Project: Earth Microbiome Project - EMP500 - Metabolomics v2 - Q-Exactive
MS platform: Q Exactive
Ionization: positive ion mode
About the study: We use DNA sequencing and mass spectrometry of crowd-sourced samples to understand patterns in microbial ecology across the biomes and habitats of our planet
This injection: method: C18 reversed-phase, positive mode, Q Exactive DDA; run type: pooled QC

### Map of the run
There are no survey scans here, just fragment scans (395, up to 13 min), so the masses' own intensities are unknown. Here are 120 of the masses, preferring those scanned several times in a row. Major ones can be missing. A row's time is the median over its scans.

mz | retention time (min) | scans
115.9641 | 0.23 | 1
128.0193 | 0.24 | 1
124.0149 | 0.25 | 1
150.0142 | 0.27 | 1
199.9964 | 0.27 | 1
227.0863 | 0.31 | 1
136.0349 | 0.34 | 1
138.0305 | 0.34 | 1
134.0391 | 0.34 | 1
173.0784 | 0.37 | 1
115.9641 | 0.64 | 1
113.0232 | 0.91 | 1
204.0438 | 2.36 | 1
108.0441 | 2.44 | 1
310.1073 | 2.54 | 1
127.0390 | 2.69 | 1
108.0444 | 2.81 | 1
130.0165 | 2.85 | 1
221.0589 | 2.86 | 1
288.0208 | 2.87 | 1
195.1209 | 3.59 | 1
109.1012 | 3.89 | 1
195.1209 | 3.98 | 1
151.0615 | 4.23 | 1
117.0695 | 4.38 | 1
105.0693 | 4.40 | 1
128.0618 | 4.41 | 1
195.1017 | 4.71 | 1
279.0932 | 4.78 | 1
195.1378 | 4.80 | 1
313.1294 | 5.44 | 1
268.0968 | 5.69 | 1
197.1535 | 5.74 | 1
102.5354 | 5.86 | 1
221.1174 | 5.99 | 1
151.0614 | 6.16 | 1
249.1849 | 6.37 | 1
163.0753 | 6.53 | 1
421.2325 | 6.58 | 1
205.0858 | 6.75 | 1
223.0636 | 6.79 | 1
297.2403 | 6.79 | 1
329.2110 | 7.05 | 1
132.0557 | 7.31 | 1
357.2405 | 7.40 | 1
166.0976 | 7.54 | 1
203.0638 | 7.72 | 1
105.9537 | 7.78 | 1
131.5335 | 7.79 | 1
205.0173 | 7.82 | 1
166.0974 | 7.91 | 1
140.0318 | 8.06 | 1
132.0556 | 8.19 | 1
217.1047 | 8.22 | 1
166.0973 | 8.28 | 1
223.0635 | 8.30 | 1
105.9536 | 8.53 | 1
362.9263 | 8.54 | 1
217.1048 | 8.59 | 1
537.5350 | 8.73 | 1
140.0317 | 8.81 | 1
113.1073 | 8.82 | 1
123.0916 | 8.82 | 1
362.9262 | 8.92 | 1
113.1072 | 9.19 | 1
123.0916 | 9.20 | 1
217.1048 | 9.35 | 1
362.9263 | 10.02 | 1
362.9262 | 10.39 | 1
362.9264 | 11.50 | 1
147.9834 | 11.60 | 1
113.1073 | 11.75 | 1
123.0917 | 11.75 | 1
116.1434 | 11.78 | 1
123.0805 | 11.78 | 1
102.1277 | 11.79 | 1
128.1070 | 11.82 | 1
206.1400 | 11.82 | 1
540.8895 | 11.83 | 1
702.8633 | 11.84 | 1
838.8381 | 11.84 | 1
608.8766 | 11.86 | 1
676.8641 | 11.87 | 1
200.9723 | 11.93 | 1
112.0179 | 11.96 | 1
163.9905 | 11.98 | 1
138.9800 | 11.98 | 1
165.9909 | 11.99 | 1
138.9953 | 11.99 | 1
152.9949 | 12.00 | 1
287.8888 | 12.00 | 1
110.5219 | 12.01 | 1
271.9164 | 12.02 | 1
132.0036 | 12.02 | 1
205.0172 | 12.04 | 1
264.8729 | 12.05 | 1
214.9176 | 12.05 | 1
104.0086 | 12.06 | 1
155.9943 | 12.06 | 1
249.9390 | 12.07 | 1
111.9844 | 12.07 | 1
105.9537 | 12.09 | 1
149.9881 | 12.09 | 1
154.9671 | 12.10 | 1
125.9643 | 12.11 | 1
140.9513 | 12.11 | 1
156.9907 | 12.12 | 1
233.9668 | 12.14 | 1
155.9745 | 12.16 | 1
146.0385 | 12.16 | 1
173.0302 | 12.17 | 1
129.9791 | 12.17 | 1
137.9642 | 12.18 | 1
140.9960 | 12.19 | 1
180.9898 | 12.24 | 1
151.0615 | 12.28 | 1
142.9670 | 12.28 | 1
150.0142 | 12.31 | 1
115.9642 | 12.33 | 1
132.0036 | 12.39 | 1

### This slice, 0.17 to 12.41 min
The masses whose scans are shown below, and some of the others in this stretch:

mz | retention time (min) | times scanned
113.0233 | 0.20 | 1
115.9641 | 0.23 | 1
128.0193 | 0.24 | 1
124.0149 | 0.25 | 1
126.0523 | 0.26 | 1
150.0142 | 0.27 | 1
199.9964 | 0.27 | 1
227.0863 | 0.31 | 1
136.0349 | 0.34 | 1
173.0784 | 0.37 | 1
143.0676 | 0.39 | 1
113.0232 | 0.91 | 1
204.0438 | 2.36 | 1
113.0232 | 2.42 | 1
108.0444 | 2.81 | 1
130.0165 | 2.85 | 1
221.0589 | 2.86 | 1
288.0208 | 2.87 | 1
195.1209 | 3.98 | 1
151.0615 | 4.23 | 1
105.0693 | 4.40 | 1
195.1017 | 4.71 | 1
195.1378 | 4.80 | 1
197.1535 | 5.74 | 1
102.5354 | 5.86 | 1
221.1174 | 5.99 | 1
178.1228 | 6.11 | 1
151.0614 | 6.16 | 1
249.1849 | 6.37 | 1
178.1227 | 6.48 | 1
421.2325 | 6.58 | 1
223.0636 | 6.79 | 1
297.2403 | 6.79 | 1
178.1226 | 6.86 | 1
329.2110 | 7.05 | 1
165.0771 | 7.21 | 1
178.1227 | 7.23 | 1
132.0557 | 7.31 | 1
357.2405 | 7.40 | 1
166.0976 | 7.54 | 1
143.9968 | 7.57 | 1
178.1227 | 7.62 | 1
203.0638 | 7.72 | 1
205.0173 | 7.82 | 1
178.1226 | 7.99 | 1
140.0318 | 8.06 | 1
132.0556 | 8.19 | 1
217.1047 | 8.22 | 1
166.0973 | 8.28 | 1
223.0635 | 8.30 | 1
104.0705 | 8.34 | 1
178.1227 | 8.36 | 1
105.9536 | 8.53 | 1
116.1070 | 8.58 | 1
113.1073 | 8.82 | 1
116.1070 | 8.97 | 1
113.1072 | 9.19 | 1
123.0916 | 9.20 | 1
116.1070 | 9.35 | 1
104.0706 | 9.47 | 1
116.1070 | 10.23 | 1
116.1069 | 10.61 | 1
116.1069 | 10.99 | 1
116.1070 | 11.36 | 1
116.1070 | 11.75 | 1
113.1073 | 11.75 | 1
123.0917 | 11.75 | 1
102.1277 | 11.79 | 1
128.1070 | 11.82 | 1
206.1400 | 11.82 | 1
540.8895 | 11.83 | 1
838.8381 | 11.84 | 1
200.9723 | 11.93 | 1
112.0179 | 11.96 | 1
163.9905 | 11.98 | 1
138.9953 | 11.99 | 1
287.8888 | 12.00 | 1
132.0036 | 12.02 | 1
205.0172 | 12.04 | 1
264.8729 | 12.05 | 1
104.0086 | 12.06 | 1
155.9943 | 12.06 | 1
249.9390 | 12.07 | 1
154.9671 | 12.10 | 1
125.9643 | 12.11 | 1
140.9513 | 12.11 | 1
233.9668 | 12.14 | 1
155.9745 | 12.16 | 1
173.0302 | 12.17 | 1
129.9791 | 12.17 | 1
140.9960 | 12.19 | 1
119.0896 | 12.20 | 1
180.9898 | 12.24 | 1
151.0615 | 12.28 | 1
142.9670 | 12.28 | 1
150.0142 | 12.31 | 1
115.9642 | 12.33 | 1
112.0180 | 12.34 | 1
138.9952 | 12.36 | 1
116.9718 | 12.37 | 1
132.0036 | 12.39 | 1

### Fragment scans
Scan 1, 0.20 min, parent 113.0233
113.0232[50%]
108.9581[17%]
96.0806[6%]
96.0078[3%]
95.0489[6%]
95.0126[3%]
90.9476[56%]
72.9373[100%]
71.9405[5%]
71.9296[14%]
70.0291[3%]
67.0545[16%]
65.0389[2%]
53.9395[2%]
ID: Best ion formula, uncertain: C5H5O3+. Some main peaks are unassigned, so the spectrum may be mixed.

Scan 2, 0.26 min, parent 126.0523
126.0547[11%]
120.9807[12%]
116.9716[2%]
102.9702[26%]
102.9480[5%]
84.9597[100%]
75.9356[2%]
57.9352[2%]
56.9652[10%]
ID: Likely inorganic or metal-containing ion.

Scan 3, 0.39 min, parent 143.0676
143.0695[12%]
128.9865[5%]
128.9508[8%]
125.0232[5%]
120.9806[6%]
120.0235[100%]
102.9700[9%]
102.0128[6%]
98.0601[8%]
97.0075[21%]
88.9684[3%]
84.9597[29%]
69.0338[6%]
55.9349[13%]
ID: No confident formula. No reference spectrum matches.

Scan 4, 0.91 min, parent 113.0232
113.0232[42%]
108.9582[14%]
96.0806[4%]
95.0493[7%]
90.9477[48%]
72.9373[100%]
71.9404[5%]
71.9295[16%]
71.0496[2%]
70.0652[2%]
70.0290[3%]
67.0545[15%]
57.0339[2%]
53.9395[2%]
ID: Best ion formula, uncertain: C5H5O3+. Some main peaks are unassigned, so the spectrum may be mixed.

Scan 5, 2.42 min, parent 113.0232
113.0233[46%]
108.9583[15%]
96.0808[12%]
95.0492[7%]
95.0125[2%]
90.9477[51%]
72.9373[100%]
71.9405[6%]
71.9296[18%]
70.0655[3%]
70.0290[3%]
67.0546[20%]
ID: Best ion formula, uncertain: C5H5O3+. Some main peaks are unassigned, so the spectrum may be mixed.

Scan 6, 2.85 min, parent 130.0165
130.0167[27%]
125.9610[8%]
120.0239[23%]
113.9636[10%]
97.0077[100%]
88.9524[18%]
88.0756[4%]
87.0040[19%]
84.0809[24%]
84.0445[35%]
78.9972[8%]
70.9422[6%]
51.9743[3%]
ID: No confident formula. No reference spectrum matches.

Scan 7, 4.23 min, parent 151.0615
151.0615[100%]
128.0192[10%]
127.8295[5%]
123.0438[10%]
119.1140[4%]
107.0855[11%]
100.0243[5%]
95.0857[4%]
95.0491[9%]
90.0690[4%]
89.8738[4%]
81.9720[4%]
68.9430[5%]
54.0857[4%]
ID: Best ion formula, uncertain: C6H7N4O+. The call may need more than this one scan.

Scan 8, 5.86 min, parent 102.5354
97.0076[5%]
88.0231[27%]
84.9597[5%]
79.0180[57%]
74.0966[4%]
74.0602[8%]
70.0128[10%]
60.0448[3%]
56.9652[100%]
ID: No confident formula. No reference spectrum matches.

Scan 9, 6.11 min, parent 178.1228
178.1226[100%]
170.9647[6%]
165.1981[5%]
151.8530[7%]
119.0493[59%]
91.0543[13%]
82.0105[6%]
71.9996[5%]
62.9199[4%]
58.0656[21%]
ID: The ion is C11H16NO+.
Peak assignments: 58.0656 C3H8N+; 91.0543 C7H7+; 119.0493 C8H7O+; 178.1226 precursor
Structure candidates for C11H16NO [M]+, most likely first: (3-formylphenyl)methyl-trimethylazanium, C[N+](C)(C)Cc1cccc(C=O)c1, p=0.34; (2-formylphenyl)methyl-trimethylazanium, C[N+](C)(C)Cc1ccccc1C=O, p=0.27; trimethyl(phenacyl)azanium, C[N+](C)(C)CC(=O)c1ccccc1, p=0.16; (4-formylphenyl)methyl-trimethylazanium, C[N+](C)(C)Cc1ccc(C=O)cc1, p=0.04; not listed, p=0.19

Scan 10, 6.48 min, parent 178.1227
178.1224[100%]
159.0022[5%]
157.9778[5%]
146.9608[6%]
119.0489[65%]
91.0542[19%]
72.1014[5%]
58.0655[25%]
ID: The ion is C11H16NO+.
Peak assignments: 58.0655 C3H8N+; 91.0542 C7H7+; 119.0489 C8H7O+; 178.1224 precursor
Structure candidates for C11H16NO [M]+, most likely first: (3-formylphenyl)methyl-trimethylazanium, C[N+](C)(C)Cc1cccc(C=O)c1, p=0.34; (2-formylphenyl)methyl-trimethylazanium, C[N+](C)(C)Cc1ccccc1C=O, p=0.27; trimethyl(phenacyl)azanium, C[N+](C)(C)CC(=O)c1ccccc1, p=0.16; (4-formylphenyl)methyl-trimethylazanium, C[N+](C)(C)Cc1ccc(C=O)cc1, p=0.04; not listed, p=0.19

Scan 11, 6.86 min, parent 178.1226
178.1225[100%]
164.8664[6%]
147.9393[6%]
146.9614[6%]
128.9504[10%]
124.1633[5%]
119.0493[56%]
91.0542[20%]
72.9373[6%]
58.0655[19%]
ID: The ion is C11H16NO+.
Peak assignments: 58.0655 C3H8N+; 91.0542 C7H7+; 119.0493 C8H7O+; 178.1225 precursor
Structure candidates for C11H16NO [M]+, most likely first: (3-formylphenyl)methyl-trimethylazanium, C[N+](C)(C)Cc1cccc(C=O)c1, p=0.34; (2-formylphenyl)methyl-trimethylazanium, C[N+](C)(C)Cc1ccccc1C=O, p=0.27; trimethyl(phenacyl)azanium, C[N+](C)(C)CC(=O)c1ccccc1, p=0.16; (4-formylphenyl)methyl-trimethylazanium, C[N+](C)(C)Cc1ccc(C=O)cc1, p=0.04; not listed, p=0.19

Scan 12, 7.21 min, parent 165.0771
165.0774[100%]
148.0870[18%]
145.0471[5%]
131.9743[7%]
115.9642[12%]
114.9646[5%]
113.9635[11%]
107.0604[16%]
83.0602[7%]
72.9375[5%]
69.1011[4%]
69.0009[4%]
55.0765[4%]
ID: No confident formula. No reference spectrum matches.

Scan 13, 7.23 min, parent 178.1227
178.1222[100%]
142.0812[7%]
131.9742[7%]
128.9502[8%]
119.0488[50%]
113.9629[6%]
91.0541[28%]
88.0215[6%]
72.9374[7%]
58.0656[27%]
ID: The ion is C11H16NO+.
Peak assignments: 58.0656 C3H8N+; 91.0541 C7H7+; 119.0488 C8H7O+; 178.1222 precursor
Structure candidates for C11H16NO [M]+, most likely first: (3-formylphenyl)methyl-trimethylazanium, C[N+](C)(C)Cc1cccc(C=O)c1, p=0.34; (2-formylphenyl)methyl-trimethylazanium, C[N+](C)(C)Cc1ccccc1C=O, p=0.27; trimethyl(phenacyl)azanium, C[N+](C)(C)CC(=O)c1ccccc1, p=0.16; (4-formylphenyl)methyl-trimethylazanium, C[N+](C)(C)Cc1ccc(C=O)cc1, p=0.04; not listed, p=0.19

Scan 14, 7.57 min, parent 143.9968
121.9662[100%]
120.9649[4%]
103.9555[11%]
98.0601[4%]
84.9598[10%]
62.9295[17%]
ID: Likely inorganic or metal-containing ion.

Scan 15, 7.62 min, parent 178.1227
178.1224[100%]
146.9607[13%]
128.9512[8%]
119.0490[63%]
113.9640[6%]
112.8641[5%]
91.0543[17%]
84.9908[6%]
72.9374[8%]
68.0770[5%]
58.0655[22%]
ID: The ion is C11H16NO+.
Peak assignments: 58.0655 C3H8N+; 91.0543 C7H7+; 119.0490 C8H7O+; 178.1224 precursor
Structure candidates for C11H16NO [M]+, most likely first: (2-formylphenyl)methyl-trimethylazanium, C[N+](C)(C)Cc1ccccc1C=O, p=0.22; trimethyl(phenacyl)azanium, C[N+](C)(C)CC(=O)c1ccccc1, p=0.17; (3-formylphenyl)methyl-trimethylazanium, C[N+](C)(C)Cc1cccc(C=O)c1, p=0.11; (4-formylphenyl)methyl-trimethylazanium, C[N+](C)(C)Cc1ccc(C=O)cc1, p=0.07; not listed, p=0.43

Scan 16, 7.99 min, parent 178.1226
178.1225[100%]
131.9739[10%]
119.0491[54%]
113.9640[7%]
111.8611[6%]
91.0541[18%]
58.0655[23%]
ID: The ion is C11H16NO+.
Peak assignments: 58.0655 C3H8N+; 91.0541 C7H7+; 119.0491 C8H7O+; 178.1225 precursor
Structure candidates for C11H16NO [M]+, most likely first: (3-formylphenyl)methyl-trimethylazanium, C[N+](C)(C)Cc1cccc(C=O)c1, p=0.34; (2-formylphenyl)methyl-trimethylazanium, C[N+](C)(C)Cc1ccccc1C=O, p=0.27; trimethyl(phenacyl)azanium, C[N+](C)(C)CC(=O)c1ccccc1, p=0.16; (4-formylphenyl)methyl-trimethylazanium, C[N+](C)(C)Cc1ccc(C=O)cc1, p=0.04; not listed, p=0.19

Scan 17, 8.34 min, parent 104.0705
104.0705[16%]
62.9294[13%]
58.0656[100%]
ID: Ion C4H10NO2+, likely [M+H]+ of C4H9NO2; structure open. Likely class: Carboxylic acids and derivatives.
Peak assignments: 58.0656 C3H8N+; 104.0705 precursor
Structure candidates for C4H9NO2 [M+H]+, most likely first: 2-aminobutyric acid, CCC(N)C(=O)O, p=0.09; N-Ethylglycine, CCNCC(=O)O, p=0.04; Dimethylglycine, CN(C)CC(=O)O, p=0.04; not listed, p=0.83

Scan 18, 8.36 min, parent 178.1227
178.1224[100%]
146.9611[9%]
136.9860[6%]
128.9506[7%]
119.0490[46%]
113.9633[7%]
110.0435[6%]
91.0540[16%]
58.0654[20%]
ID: The ion is C11H16NO+.
Peak assignments: 58.0654 C3H8N+; 91.0540 C7H7+; 119.0490 C8H7O+; 178.1224 precursor
Structure candidates for C11H16NO [M]+, most likely first: (2-formylphenyl)methyl-trimethylazanium, C[N+](C)(C)Cc1ccccc1C=O, p=0.22; trimethyl(phenacyl)azanium, C[N+](C)(C)CC(=O)c1ccccc1, p=0.17; (3-formylphenyl)methyl-trimethylazanium, C[N+](C)(C)Cc1cccc(C=O)c1, p=0.11; (4-formylphenyl)methyl-trimethylazanium, C[N+](C)(C)Cc1ccc(C=O)cc1, p=0.07; not listed, p=0.43

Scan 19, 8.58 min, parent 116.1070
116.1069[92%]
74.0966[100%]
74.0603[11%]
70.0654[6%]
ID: The ion is C6H14NO+.
Peak assignments: 70.0654 C4H8N+; 74.0603 C3H8NO+; 74.0966 C4H12N+; 116.1069 precursor

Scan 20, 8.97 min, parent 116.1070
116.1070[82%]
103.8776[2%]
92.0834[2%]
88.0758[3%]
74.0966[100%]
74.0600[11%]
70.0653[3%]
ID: The ion is C6H14NO+.
Peak assignments: 74.0600 C3H8NO+; 74.0966 C4H12N+; 116.1070 precursor

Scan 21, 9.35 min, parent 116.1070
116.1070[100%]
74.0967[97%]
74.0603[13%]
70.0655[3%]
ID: The ion is C6H14NO+.
Peak assignments: 74.0603 C3H8NO+; 74.0967 C4H12N+; 116.1070 precursor

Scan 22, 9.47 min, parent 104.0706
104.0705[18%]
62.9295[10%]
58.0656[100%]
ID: Ion C4H10NO2+, likely [M+H]+ of C4H9NO2; structure open. Likely class: Carboxylic acids and derivatives.
Peak assignments: 58.0656 C3H8N+; 104.0705 precursor
Structure candidates for C4H9NO2 [M+H]+, most likely first: Dimethylglycine, CN(C)CC(=O)O, p=0.27; N-Ethylglycine, CCNCC(=O)O, p=0.09; 3-amino-1-hydroxybutan-2-one, CC(N)C(=O)CO, p=0.06; not listed, p=0.58

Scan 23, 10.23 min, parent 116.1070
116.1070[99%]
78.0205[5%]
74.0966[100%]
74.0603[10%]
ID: The ion is C6H14NO+. Likely class: Carboxylic acids and derivatives.
Peak assignments: 74.0603 C3H8NO+; 74.0966 C4H12N+; 116.1070 precursor

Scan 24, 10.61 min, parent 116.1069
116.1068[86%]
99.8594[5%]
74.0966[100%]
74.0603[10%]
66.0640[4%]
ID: The ion is C6H14NO+. Likely class: Carboxylic acids and derivatives.
Peak assignments: 74.0603 C3H8NO+; 74.0966 C4H12N+; 116.1068 precursor

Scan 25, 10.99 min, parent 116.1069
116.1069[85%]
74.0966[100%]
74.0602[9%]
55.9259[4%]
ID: The ion is C6H14NO+.
Peak assignments: 74.0602 C3H8NO+; 74.0966 C4H12N+; 116.1069 precursor

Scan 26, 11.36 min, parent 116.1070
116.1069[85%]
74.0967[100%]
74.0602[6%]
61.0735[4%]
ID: The ion is C6H14NO+. Likely class: Carboxylic acids and derivatives.
Peak assignments: 74.0602 C3H8NO+; 74.0967 C4H12N+; 116.1069 precursor

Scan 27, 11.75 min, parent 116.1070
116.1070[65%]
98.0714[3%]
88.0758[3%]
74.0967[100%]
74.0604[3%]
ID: The ion is C6H14NO+.
Peak assignments: 74.0967 C4H12N+; 116.1070 precursor

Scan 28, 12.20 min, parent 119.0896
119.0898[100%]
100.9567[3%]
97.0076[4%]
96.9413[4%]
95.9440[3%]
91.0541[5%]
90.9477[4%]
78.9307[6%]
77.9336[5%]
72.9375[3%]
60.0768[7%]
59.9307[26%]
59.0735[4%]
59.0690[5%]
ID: Mass differences fit C2H4O2 to 59.0690. No confident formula. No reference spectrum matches.

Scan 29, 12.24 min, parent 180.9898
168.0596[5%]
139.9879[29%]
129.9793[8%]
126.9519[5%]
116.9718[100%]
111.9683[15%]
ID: Likely inorganic or metal-containing ion.

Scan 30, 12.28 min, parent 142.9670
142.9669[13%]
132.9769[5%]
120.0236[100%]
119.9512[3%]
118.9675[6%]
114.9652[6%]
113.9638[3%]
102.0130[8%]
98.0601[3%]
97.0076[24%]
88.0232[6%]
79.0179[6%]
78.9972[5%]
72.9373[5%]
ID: Likely inorganic or metal-containing ion. A better scan would help confirm this.

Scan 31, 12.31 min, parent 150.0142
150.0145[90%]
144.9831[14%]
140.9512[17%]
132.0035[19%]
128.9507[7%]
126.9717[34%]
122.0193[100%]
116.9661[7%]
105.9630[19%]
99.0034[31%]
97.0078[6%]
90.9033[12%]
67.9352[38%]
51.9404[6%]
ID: Likely inorganic or metal-containing ion. A better scan would help confirm this.

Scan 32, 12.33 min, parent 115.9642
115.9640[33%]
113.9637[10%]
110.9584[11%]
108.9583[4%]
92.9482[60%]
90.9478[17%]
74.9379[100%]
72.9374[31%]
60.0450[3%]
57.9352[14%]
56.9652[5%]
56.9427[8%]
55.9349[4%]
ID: Likely inorganic or metal-containing ion.

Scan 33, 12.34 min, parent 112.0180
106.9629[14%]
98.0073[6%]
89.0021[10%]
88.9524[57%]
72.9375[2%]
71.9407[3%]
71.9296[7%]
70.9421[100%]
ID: Likely inorganic or metal-containing ion.

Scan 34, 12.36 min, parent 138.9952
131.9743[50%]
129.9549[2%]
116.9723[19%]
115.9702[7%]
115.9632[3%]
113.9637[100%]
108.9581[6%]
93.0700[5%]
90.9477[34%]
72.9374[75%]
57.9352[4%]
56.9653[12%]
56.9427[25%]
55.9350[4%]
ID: Likely inorganic or metal-containing ion.

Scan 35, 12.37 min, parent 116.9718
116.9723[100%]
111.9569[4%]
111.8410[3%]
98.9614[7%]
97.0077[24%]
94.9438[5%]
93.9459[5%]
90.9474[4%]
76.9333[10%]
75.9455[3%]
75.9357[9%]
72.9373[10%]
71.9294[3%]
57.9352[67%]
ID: Likely inorganic or metal-containing ion.

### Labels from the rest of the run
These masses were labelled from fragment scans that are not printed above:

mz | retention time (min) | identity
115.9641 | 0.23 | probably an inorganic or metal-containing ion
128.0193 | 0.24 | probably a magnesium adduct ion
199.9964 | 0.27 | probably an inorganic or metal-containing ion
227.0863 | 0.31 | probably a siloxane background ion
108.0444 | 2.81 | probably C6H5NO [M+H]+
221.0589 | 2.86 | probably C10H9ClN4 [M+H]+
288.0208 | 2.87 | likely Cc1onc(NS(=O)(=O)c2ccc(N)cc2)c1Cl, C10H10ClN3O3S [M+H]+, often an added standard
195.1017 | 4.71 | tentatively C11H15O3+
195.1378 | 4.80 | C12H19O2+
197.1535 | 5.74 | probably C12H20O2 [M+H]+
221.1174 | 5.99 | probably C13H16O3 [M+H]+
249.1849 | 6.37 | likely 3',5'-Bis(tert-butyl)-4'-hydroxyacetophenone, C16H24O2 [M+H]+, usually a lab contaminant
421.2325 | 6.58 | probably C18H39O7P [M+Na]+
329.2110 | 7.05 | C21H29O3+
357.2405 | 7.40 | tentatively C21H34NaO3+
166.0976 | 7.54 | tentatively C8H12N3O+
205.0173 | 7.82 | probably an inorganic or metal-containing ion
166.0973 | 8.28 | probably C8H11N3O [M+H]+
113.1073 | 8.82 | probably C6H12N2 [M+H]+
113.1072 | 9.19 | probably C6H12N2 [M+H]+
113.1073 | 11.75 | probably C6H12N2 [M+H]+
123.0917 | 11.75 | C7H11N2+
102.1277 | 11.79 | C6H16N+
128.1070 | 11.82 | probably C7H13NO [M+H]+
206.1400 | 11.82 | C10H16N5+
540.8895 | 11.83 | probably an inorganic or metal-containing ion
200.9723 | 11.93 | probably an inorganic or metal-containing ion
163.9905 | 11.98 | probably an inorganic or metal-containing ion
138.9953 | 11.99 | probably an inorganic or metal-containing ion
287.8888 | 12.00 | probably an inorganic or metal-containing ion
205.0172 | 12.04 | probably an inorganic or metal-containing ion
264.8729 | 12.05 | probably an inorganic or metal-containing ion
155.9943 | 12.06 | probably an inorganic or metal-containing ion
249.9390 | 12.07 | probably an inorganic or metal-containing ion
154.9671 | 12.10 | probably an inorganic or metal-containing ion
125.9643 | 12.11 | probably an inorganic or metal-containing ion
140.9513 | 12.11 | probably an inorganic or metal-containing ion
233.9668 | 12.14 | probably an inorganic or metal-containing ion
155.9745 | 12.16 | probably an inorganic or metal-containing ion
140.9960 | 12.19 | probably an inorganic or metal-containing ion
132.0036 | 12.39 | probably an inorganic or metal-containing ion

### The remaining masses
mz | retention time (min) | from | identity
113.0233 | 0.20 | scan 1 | tentatively C5H5O3+ (the spectrum may be mixed)
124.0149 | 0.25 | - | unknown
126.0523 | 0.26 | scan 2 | probably an inorganic or metal-containing ion
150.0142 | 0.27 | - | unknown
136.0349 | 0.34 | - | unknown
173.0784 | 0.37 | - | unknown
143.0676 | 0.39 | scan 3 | unknown
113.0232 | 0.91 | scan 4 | tentatively C5H5O3+ (the spectrum may be mixed)
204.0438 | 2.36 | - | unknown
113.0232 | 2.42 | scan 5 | tentatively C5H5O3+ (the spectrum may be mixed)
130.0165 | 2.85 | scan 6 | unknown
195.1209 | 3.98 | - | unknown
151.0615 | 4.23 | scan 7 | tentatively C6H7N4O+
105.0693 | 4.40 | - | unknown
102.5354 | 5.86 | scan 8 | unknown
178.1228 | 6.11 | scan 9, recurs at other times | C11H16NO+ (perhaps background, or a peak's tail)
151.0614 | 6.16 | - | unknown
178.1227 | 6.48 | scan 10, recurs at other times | C11H16NO+ (perhaps background, or a peak's tail)
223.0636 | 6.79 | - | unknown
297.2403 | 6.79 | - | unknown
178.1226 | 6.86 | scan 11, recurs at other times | C11H16NO+ (perhaps background, or a peak's tail)
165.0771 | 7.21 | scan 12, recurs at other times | unknown (perhaps background, or a peak's tail)
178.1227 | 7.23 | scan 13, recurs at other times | C11H16NO+ (perhaps background, or a peak's tail)
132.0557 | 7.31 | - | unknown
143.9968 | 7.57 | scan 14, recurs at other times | probably an inorganic or metal-containing ion (perhaps background, or a peak's tail)
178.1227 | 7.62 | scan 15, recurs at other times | C11H16NO+ (perhaps background, or a peak's tail)
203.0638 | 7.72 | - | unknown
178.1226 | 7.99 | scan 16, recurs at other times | C11H16NO+ (perhaps background, or a peak's tail)
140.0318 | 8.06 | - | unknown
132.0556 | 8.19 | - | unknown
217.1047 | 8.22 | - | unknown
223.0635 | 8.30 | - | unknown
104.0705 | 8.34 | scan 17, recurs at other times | probably C4H9NO2 [M+H]+ (perhaps background, or a peak's tail)
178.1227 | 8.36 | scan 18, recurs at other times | C11H16NO+ (perhaps background, or a peak's tail)
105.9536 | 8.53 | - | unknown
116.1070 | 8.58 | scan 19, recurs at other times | C6H14NO+ (perhaps background, or a peak's tail)
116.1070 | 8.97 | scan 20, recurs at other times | C6H14NO+ (perhaps background, or a peak's tail)
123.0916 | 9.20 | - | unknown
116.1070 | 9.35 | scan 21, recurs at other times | C6H14NO+ (perhaps background, or a peak's tail)
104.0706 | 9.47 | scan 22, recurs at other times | probably C4H9NO2 [M+H]+ (perhaps background, or a peak's tail)
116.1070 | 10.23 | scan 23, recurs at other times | C6H14NO+ (perhaps background, or a peak's tail)
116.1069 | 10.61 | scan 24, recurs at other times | C6H14NO+ (perhaps background, or a peak's tail)
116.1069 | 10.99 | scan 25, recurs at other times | C6H14NO+ (perhaps background, or a peak's tail)
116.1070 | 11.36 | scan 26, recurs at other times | C6H14NO+ (perhaps background, or a peak's tail)
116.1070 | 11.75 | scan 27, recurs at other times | C6H14NO+ (perhaps background, or a peak's tail)
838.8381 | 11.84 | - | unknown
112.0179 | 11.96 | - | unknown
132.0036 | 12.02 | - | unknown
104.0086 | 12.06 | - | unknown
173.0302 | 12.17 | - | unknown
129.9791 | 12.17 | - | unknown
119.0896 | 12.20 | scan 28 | unknown
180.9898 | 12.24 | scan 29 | probably an inorganic or metal-containing ion
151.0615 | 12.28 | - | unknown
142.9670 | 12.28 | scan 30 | probably an inorganic or metal-containing ion
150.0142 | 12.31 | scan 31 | probably an inorganic or metal-containing ion
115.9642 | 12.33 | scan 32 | probably an inorganic or metal-containing ion
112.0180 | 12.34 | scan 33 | probably an inorganic or metal-containing ion
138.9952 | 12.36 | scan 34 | probably an inorganic or metal-containing ion
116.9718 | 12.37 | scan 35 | probably an inorganic or metal-containing ion